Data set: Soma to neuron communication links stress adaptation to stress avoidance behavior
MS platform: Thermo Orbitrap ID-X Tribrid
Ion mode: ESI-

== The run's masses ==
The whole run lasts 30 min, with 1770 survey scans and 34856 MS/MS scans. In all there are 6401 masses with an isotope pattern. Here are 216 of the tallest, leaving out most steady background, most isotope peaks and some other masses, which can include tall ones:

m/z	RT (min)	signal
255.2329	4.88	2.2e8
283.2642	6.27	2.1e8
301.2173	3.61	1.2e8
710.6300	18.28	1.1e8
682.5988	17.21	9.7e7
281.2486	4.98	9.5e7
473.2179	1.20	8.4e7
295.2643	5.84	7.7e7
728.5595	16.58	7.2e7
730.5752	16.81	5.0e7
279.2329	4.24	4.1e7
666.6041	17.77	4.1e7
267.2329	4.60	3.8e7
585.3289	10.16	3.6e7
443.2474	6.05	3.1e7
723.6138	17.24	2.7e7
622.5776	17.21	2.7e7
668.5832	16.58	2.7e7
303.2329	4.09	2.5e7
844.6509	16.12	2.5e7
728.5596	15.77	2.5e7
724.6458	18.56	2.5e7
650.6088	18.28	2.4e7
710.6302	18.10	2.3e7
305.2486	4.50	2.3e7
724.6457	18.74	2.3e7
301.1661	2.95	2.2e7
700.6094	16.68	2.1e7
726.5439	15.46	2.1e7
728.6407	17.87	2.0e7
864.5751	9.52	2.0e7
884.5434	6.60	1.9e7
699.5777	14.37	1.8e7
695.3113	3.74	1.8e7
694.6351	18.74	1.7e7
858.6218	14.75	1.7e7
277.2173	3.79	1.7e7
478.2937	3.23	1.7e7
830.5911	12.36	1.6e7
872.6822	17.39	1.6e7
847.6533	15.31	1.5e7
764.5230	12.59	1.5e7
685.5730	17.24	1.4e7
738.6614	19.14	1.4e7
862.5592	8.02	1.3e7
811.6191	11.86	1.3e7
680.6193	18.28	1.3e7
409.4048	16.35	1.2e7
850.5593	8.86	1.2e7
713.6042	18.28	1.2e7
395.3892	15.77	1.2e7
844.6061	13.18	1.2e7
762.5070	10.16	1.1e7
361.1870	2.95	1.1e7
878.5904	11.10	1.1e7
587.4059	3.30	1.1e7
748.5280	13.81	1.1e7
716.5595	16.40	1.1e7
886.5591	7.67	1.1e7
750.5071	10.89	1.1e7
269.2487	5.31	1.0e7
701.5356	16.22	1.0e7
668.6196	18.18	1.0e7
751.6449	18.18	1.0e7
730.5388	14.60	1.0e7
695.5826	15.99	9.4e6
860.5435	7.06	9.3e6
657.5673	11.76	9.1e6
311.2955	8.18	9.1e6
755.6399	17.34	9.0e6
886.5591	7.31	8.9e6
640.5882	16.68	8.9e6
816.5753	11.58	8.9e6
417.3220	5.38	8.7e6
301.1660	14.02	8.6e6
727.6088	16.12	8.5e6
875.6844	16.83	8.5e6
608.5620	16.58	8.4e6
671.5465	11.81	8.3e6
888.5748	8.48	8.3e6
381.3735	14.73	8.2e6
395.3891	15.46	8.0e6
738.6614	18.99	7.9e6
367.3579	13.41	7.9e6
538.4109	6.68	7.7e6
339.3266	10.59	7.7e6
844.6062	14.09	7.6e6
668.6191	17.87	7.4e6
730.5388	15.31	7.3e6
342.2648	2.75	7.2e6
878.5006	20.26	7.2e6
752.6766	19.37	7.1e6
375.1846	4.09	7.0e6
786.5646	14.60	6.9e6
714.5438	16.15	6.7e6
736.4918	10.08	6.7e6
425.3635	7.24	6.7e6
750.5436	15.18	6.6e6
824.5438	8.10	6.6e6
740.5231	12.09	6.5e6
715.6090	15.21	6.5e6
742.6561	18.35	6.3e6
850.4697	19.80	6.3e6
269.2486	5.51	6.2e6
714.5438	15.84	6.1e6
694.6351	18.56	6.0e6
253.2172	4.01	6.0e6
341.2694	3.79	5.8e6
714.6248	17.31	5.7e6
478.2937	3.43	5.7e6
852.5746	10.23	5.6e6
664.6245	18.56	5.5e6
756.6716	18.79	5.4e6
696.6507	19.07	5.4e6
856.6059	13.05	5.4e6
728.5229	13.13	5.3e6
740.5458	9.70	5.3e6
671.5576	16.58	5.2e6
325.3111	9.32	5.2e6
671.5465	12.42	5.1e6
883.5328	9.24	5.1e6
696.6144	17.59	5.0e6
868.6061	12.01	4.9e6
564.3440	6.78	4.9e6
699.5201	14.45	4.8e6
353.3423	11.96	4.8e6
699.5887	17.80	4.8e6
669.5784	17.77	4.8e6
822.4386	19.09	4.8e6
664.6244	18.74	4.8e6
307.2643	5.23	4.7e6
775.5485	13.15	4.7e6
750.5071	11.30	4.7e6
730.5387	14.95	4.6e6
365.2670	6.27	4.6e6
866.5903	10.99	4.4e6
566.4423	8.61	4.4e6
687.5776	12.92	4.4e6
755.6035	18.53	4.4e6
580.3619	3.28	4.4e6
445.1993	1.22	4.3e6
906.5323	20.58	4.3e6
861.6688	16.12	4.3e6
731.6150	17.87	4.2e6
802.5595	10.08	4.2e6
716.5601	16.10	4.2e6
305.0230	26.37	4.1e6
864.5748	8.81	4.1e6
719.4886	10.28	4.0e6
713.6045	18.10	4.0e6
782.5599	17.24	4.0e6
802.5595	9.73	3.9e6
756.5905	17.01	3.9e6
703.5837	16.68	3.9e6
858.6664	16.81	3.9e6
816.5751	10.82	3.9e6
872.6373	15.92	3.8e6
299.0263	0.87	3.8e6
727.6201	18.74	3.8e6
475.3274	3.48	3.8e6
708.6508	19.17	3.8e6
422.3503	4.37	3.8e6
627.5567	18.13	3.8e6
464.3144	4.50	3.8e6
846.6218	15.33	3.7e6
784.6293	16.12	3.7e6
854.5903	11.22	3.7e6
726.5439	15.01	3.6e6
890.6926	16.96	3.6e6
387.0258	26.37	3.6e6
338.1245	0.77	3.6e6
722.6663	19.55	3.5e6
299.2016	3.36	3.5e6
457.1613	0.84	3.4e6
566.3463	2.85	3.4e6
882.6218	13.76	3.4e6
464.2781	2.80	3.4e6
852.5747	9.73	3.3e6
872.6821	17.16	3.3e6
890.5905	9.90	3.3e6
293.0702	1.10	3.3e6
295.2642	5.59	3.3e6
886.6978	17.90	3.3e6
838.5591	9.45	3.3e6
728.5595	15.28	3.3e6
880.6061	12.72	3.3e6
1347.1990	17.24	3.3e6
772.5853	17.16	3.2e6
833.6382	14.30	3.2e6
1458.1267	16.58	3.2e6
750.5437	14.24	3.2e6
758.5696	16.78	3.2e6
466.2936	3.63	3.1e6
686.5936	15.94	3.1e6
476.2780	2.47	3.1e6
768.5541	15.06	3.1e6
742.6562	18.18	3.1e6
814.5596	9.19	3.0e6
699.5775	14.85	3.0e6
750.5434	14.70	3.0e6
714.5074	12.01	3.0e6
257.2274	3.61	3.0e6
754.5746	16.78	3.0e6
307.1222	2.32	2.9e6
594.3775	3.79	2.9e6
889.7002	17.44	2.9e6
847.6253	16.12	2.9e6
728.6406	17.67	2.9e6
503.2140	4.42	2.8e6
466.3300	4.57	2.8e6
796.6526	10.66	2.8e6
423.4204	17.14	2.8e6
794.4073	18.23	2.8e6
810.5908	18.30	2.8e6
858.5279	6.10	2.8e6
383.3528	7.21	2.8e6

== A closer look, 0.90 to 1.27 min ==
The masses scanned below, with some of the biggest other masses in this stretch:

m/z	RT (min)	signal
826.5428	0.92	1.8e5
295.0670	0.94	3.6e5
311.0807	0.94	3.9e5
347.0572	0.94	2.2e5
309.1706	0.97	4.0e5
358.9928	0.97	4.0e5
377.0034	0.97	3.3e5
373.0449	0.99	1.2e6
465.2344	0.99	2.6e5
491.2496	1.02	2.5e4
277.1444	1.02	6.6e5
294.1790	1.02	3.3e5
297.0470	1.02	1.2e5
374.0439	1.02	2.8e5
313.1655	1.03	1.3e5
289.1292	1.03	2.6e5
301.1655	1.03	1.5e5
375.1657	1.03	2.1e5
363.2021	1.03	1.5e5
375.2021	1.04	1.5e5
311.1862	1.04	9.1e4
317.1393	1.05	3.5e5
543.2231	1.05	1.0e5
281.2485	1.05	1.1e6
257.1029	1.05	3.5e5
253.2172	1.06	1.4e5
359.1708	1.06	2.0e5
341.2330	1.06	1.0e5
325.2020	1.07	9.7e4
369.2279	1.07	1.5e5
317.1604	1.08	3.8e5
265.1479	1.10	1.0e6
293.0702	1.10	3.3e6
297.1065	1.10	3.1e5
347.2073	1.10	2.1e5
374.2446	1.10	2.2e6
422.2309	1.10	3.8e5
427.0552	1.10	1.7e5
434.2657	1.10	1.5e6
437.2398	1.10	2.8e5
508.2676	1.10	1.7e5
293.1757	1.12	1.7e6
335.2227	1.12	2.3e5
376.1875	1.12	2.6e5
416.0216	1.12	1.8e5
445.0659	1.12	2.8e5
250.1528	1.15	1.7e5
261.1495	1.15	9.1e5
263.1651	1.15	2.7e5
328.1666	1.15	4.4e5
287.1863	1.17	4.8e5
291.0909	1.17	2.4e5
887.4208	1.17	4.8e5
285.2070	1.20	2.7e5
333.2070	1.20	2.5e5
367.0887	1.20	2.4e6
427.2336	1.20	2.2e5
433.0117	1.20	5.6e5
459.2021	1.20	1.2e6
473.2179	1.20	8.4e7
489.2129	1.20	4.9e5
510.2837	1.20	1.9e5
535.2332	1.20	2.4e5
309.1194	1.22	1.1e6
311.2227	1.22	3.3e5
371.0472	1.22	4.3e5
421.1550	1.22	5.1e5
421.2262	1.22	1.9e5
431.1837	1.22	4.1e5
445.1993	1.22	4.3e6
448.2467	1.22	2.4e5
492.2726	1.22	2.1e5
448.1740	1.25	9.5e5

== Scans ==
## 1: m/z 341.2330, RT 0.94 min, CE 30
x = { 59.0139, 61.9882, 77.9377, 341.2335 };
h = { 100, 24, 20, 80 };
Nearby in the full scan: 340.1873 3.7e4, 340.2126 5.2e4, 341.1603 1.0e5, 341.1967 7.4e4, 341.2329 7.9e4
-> Composition C19H33O5-; not identified further.
Peak assignments:
- 341.2335 = C19H33O5- (precursor)
- 59.0139 = C2H3O2-

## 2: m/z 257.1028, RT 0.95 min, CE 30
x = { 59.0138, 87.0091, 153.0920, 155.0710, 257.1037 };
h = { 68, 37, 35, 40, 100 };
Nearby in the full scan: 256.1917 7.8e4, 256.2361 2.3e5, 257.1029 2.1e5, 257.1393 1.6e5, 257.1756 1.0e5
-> Composition C12H17O6-; not identified further.
Peak assignments:
- 257.1037 = C12H17O6- (precursor)
- 155.0710 = C8H11O3-
- 153.0920 = C9H13O2-
- 87.0091 = C3H3O3-
- 59.0138 = C2H3O2-

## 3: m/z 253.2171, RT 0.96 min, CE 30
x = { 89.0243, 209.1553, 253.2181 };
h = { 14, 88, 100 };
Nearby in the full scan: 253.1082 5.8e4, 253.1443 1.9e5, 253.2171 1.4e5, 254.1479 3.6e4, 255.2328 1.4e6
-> Composition C16H29O2-; not identified further. This scan alone may not settle the call. The spectrum may be mixed.
Peak assignments:
- 253.2181 = C16H29O2- (precursor)
- 209.1553 = C13H21O2- (loss of C3H8)

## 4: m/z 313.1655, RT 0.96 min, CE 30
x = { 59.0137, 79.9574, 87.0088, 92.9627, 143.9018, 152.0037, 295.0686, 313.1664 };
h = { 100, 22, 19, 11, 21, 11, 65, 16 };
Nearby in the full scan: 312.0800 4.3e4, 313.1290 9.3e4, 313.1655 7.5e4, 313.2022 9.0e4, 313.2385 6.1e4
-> Composition C16H25O6-; not identified further. This scan alone may not settle the call. The spectrum may be mixed.

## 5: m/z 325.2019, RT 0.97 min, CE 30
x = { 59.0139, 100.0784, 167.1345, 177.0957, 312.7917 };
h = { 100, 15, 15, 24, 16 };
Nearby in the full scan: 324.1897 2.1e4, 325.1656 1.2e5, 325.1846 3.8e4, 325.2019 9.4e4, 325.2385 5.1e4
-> Best ion formula, uncertain: C18H29O5-. The spectrum may be mixed.
Peak assignments:
- 59.0139 = C2H3O2-

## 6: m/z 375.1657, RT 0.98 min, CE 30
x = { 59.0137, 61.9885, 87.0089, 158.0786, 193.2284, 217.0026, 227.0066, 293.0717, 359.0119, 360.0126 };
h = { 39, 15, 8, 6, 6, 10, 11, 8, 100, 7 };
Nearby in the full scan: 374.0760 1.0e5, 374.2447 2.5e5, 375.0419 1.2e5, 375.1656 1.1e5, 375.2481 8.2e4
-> Best ion formula, uncertain: C17H27O9-. This scan alone may not settle the call. Some main peaks are unassigned, so the spectrum may be mixed. The spectrum may be mixed.

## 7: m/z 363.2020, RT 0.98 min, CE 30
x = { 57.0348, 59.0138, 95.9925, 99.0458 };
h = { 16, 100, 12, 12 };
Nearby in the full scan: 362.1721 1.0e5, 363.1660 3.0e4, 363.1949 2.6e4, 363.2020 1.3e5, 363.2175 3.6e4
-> Composition C17H31O8-; not identified further.
Peak assignments:
- 99.0458 = C5H7O2-
- 59.0138 = C2H3O2-
- 57.0348 = C3H5O-

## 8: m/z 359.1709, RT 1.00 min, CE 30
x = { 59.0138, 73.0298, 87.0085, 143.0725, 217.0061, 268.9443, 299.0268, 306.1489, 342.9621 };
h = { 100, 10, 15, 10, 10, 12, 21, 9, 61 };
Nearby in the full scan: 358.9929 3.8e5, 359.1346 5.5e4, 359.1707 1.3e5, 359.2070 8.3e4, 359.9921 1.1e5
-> Composition C17H27O8-; not identified further. This scan alone may not settle the call. The spectrum may be mixed.
Peak assignments:
- 87.0085 = C3H3O3-
- 73.0298 = C3H5O2-
- 59.0138 = C2H3O2-

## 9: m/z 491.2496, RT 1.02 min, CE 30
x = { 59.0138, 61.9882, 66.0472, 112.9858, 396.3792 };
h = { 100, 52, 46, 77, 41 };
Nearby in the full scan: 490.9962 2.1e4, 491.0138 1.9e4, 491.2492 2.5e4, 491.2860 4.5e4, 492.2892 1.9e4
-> Best ion formula, uncertain: C23H39O11-. Another ion of the same compound would help confirm this. Some main peaks are unassigned, so the spectrum may be mixed. The spectrum may be mixed.

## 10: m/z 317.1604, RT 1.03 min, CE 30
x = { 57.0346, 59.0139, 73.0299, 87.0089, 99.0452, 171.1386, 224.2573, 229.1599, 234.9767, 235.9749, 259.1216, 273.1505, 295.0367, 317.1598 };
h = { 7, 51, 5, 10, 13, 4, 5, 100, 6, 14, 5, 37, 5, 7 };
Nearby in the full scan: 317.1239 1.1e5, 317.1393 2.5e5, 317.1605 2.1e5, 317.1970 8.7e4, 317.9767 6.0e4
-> Composition C15H25O7-; not identified further. This scan alone may not settle the call. Some main peaks are unassigned, so the spectrum may be mixed. The spectrum may be mixed.

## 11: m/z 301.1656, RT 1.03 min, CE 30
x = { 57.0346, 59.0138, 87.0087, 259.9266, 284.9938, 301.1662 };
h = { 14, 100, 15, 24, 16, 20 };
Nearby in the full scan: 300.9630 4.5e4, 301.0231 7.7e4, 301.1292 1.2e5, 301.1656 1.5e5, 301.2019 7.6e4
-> Composition C15H25O6-; not identified further.
Peak assignments:
- 301.1662 = C15H25O6- (precursor)
- 87.0087 = C3H3O3-
- 59.0138 = C2H3O2-
- 57.0346 = C3H5O-

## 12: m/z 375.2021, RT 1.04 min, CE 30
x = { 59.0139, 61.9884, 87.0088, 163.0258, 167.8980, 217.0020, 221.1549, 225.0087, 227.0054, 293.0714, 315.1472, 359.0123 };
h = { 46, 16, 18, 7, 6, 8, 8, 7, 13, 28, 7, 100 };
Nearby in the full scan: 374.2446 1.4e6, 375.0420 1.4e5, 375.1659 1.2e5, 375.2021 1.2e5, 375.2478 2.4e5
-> Composition C18H31O8-; not identified further. Another ion of the same compound would help confirm this. The spectrum may be mixed.

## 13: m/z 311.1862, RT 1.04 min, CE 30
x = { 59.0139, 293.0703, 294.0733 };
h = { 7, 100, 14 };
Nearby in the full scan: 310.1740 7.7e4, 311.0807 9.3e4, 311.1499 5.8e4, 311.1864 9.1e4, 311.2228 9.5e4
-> Best ion formula, uncertain: C17H27O5-. Another ion of the same compound would help confirm this. Some main peaks are unassigned, so the spectrum may be mixed. The spectrum may be mixed.

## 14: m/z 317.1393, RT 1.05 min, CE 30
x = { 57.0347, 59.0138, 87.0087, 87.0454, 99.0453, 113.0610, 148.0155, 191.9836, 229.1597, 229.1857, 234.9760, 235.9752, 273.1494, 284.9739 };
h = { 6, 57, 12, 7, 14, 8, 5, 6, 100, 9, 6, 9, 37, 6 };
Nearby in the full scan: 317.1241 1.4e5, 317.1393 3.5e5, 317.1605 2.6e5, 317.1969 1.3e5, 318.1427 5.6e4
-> Best ion formula, uncertain: C18H21O5-. The spectrum may be mixed.
Peak assignments:
- 273.1494 = C17H21O3- (loss of CO2)
- 229.1597 = C16H21O- (loss of C2O4)
- 113.0610 = C6H9O2-
- 99.0453 = C5H7O2-
- 87.0454 = C4H7O2-
- 87.0087 = C3H3O3-
- 59.0138 = C2H3O2-
- 57.0347 = C3H5O-

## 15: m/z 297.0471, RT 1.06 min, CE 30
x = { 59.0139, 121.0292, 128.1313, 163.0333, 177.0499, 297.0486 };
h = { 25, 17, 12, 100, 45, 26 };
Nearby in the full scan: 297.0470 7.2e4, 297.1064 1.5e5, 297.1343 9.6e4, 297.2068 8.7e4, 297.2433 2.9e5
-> No annotation. The spectrum may be mixed.

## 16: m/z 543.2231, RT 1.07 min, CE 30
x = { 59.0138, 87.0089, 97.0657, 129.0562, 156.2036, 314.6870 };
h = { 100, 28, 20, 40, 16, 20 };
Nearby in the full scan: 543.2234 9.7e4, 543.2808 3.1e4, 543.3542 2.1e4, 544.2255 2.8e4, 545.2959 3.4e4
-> Formula candidates: C29H35O10- 0.88. If right, neutral C29H36O10, [M-H]-. If C29H35O10-: fragments: 129.0562 C6H9O3-, 97.0657 C6H9O-, 87.0089 C3H3O3-, 59.0138 C2H3O2-.

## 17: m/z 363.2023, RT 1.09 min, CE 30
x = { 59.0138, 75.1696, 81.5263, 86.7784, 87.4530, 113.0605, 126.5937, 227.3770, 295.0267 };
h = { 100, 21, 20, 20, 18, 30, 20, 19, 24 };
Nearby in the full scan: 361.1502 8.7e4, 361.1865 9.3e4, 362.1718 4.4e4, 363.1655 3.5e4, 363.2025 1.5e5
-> Composition C17H31O8-; not identified further. Some main peaks are unassigned, so the spectrum may be mixed.

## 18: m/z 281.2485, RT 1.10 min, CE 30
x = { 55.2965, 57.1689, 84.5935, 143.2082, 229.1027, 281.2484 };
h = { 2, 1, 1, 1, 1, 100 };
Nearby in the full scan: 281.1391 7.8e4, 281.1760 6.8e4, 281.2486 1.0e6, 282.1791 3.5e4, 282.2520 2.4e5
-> Best ion formula, uncertain: C18H33O2-. This scan alone may not settle the call.

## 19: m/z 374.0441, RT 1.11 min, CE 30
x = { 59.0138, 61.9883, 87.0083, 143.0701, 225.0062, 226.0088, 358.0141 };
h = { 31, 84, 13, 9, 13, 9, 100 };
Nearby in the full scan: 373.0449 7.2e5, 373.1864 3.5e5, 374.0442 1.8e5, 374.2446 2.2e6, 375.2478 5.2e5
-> Formula candidates: C16H12N3O6S- 0.14. The spectrum may be mixed.

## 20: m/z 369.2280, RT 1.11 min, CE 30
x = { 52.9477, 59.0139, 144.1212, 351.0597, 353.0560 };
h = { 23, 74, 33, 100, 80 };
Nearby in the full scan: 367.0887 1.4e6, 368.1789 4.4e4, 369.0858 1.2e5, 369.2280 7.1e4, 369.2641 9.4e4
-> Composition C20H33O6-; not identified further. Another ion of the same compound would help confirm this. The spectrum may be mixed.

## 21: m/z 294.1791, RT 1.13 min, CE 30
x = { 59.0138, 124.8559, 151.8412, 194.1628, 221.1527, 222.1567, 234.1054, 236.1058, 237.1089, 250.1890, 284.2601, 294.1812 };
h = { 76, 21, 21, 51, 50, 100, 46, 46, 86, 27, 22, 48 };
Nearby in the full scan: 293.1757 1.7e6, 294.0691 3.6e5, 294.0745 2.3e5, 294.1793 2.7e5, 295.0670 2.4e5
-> Composition C17H25O4-; not identified further. The selected precursor is its M+1 isotope peak. The spectrum may be mixed.

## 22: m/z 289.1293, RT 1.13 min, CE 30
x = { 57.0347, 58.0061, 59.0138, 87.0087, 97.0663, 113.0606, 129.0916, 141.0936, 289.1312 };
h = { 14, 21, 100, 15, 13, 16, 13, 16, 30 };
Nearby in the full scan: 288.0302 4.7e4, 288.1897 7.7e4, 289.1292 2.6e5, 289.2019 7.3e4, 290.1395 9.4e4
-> Best ion formula, uncertain: C13H21O7-.
Peak assignments:
- 289.1312 = C13H21O7- (precursor)
- 129.0916 = C7H13O2-
- 113.0606 = C6H9O2-
- 97.0663 = C6H9O-
- 87.0087 = C3H3O3-
- 59.0138 = C2H3O2-
- 57.0347 = C3H5O-

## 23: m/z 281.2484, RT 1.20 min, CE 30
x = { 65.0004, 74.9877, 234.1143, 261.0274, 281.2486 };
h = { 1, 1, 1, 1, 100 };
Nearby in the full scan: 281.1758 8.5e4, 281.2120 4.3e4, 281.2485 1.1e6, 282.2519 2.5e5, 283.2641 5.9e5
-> Composition C18H33O2-; not identified further. This scan alone may not settle the call.

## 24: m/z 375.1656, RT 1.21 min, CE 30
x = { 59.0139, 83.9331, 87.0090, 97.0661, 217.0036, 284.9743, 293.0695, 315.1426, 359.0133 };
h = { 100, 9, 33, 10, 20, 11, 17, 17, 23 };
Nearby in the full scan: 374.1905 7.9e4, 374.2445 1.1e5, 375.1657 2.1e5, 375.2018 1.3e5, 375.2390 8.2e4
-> Best ion formula, uncertain: C17H27O9-. The spectrum may be mixed.
Peak assignments:
- 97.0661 = C6H9O-
- 87.0090 = C3H3O3-
- 59.0139 = C2H3O2-

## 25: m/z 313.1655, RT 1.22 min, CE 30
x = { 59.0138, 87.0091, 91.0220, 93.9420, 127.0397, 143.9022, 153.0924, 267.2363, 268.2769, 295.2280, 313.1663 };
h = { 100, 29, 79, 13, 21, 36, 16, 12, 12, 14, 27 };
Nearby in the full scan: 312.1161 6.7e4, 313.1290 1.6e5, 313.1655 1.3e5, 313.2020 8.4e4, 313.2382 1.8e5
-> Composition C16H25O6-; not identified further. This scan alone may not settle the call. The spectrum may be mixed.

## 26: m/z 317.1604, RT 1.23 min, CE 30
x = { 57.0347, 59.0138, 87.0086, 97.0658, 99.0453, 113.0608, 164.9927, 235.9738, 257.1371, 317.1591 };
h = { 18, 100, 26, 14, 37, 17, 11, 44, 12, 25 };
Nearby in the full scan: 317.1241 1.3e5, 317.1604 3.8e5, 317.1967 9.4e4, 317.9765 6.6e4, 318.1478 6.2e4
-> Best ion formula, uncertain: C15H25O7-.
Peak assignments:
- 317.1591 = C15H25O7- (precursor)
- 113.0608 = C6H9O2-
- 99.0453 = C5H7O2-
- 97.0658 = C6H9O-
- 87.0086 = C3H3O3-
- 59.0138 = C2H3O2-
- 57.0347 = C3H5O-

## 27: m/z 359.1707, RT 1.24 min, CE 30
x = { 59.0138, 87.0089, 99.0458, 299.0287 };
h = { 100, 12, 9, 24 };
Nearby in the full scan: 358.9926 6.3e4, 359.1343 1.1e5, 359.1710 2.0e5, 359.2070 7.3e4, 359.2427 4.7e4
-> Best ion formula, uncertain: C17H27O8-. This scan alone may not settle the call. The spectrum may be mixed.
Peak assignments:
- 99.0458 = C5H7O2-
- 87.0089 = C3H3O3-
- 59.0138 = C2H3O2-

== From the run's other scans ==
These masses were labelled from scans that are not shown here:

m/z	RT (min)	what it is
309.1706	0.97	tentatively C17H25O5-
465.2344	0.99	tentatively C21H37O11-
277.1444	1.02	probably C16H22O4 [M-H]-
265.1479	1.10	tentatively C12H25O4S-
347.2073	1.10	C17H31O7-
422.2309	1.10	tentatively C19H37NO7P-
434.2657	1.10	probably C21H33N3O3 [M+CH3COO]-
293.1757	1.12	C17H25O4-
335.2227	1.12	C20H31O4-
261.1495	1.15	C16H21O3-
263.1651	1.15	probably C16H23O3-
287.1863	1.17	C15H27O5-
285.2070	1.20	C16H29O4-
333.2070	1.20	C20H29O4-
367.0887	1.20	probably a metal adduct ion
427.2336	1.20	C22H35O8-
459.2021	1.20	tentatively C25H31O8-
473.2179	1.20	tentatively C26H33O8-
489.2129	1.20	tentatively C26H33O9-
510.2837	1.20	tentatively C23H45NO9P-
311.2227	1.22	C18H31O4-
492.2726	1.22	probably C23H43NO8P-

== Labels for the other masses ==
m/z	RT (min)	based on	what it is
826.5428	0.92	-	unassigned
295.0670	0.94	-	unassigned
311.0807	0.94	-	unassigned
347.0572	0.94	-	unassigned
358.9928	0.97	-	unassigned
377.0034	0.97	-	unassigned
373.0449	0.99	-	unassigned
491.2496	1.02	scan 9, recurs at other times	tentatively C23H39O11- (the spectrum may be mixed) (perhaps background, or a peak's tail)
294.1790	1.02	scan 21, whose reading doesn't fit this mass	unassigned
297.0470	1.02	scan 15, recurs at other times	unassigned (perhaps background, or a peak's tail)
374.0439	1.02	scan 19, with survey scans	probably an isotope peak of 373.0449
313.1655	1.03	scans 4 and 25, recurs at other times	probably C16H25O6- (the spectrum may be mixed) (perhaps background, or a peak's tail)
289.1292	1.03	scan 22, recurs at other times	tentatively C13H21O7- (perhaps background, or a peak's tail)
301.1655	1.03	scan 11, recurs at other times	C15H25O6- (perhaps background, or a peak's tail)
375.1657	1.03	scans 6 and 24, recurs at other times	tentatively C17H27O9- (the spectrum may be mixed) (perhaps background, or a peak's tail)
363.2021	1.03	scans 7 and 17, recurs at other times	C17H31O8- (perhaps background, or a peak's tail)
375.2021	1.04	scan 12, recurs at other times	probably C18H31O8- (the spectrum may be mixed) (perhaps background, or a peak's tail)
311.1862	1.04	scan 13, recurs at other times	tentatively C17H27O5- (the spectrum may be mixed) (perhaps background, or a peak's tail)
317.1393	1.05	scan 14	tentatively C18H21O5- (the spectrum may be mixed)
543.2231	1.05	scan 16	unassigned
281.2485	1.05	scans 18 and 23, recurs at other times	tentatively C18H33O2- (perhaps background, or a peak's tail)
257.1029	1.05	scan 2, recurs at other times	C12H17O6- (perhaps background, or a peak's tail)
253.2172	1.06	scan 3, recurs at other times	probably C16H29O2- (the spectrum may be mixed) (perhaps background, or a peak's tail)
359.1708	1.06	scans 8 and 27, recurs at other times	probably C17H27O8- (the spectrum may be mixed) (perhaps background, or a peak's tail)
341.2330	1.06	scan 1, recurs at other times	C19H33O5- (perhaps background, or a peak's tail)
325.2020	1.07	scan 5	tentatively C18H29O5- (the spectrum may be mixed)
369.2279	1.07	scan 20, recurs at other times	probably C20H33O6- (the spectrum may be mixed) (perhaps background, or a peak's tail)
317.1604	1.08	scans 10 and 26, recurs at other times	probably C15H25O7- (the spectrum may be mixed) (perhaps background, or a peak's tail)
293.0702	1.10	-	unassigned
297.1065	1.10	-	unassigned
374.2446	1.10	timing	probably [M-H]- of the molecule that gives 434.2657 (C21H33N3O3)
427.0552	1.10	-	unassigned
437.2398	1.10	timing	probably [M+NO3]- of the molecule that gives 434.2657 (C21H33N3O3)
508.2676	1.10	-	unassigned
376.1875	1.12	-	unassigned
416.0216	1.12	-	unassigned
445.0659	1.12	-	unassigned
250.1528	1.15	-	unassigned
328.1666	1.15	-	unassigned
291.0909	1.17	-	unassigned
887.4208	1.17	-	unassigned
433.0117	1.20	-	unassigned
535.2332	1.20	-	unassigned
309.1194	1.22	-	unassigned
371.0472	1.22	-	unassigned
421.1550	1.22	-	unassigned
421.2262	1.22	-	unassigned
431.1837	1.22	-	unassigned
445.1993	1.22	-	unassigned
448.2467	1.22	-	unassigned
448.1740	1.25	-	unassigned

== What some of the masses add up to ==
- At 1.10 min, 3 masses probably come from one molecule, C21H33N3O3: 434.2657 [M+CH3COO]-, 374.2446 [M-H]- and 437.2398 [M+NO3]-.